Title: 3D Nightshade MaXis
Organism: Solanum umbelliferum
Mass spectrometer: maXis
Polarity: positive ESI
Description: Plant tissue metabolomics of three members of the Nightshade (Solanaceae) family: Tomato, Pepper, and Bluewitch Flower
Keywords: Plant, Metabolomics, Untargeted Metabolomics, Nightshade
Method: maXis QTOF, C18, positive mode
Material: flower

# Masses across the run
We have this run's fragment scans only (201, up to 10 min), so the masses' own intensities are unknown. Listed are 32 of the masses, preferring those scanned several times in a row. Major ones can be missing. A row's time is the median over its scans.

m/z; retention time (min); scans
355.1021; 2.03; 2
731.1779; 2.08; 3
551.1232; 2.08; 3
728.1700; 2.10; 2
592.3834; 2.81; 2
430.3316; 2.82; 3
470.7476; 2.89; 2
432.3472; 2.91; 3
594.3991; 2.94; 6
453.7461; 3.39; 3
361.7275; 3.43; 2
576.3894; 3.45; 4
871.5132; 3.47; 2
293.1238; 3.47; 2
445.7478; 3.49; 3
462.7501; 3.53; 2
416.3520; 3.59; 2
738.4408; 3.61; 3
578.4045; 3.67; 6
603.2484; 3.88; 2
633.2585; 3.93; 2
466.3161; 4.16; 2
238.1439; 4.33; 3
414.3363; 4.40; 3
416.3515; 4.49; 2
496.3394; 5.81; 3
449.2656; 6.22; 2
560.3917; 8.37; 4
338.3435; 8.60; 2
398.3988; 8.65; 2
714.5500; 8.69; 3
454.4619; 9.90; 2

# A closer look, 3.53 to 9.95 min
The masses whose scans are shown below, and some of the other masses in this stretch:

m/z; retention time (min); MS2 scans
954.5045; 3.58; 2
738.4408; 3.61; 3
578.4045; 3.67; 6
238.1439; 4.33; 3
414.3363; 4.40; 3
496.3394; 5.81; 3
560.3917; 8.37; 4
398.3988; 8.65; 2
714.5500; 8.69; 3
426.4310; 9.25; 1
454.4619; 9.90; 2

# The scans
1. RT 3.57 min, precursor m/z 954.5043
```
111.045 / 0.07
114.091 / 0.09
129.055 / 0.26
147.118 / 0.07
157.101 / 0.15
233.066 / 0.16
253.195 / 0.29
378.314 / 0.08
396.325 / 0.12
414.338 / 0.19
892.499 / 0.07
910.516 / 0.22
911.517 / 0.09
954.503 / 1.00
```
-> C48H76NO18+; most likely C48H75NO18 as [M+H]+. No structure assigned. Estimated probability 0.90. Class: Steroids and steroid derivatives.
Peak formulas, by exact mass: m/z 954.503 precursor; m/z 910.516 C47H76NO16+; m/z 892.499 C47H74NO15+; m/z 414.338 C27H44NO2+; m/z 396.325 C27H42NO+; m/z 378.314 C27H40N+; m/z 253.195 C19H25+; m/z 233.066 C9H13O7+; m/z 157.101 C12H13+; m/z 129.055 C6H9O3+; m/z 114.091 C6H12NO+; m/z 111.045 C6H7O2+

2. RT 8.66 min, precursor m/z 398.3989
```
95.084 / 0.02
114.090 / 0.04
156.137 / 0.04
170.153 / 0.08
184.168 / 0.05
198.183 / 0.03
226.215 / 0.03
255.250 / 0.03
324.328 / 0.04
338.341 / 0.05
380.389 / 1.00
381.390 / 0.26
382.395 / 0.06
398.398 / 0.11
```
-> C25H52NO2+; most likely C25H51NO2 as [M+H]+. No structure assigned. Estimated probability 0.99. Class: Fatty Acyls.
Ranked candidates for C25H51NO2 [M+H]+: CCCCCCCCCCCCCCCCCC(O)CC(=O)NCCCCC (in silico) 0.11; CCCCCCCNC(=O)CCCCCCCCCCC(O)CCCCCC (in silico) 0.05; none of these 0.84
Peak formulas, by exact mass: m/z 398.398 precursor; m/z 380.389 C25H50NO+; m/z 338.341 C22H44NO+; m/z 170.153 C10H20NO+; m/z 156.137 C9H18NO+; m/z 114.090 C6H12NO+

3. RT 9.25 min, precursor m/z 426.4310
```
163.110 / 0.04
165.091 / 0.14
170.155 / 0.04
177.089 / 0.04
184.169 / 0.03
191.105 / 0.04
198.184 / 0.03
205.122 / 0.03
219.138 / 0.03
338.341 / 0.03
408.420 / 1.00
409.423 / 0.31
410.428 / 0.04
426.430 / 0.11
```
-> C27H56NO2+; most likely C27H55NO2 as [M+H]+. No structure assigned. Estimated probability 0.95. Class: Fatty Acyls.
Ranked candidates for C27H55NO2 [M+H]+: CCCCCNC(=O)CCCCCCCCCCCCCCCCCCCCCO (in silico) 0.06; CCCCCCCCCCCCCCCCCCCC(O)CC(=O)NCCCCC (in silico) 0.05; CCCCCCCCCC(O)CCCCCCCCCCCC(=O)NCCCCC (in silico) 0.03; none of these 0.86
Peak formulas, by exact mass: m/z 426.430 precursor; m/z 408.420 C27H54NO+; m/z 170.155 C10H20NO+

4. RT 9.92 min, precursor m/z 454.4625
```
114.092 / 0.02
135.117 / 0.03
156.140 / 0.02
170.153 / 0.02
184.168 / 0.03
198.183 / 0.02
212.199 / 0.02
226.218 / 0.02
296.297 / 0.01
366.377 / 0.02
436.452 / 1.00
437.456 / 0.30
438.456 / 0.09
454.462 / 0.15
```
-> C29H60NO2+; most likely C29H59NO2 as [M+H]+. No structure assigned. Estimated probability 0.97. Class: Fatty Acyls.
Ranked candidates for C29H59NO2 [M+H]+: CCCCCCCCCCCCCCCCCCCCCC(O)CC(=O)NCCCCC (in silico) 0.13; CCCCCNC(=O)CCCCCCCCCCCCCCCCCCCCCCCO (in silico) 0.08; none of these 0.79
Peak formulas, by exact mass: m/z 454.462 precursor; m/z 436.452 C29H58NO+

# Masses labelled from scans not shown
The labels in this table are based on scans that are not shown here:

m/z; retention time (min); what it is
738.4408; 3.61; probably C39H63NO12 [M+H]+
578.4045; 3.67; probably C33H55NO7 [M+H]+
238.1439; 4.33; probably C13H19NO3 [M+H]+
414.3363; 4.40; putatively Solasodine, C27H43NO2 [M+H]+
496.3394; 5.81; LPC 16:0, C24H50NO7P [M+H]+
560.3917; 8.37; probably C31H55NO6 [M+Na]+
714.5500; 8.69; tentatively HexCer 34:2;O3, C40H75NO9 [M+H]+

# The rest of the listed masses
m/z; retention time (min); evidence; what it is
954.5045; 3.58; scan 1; probably C48H75NO18 [M+H]+
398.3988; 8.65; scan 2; probably C25H51NO2 [M+H]+
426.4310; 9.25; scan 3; probably C27H55NO2 [M+H]+
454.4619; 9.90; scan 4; probably C29H59NO2 [M+H]+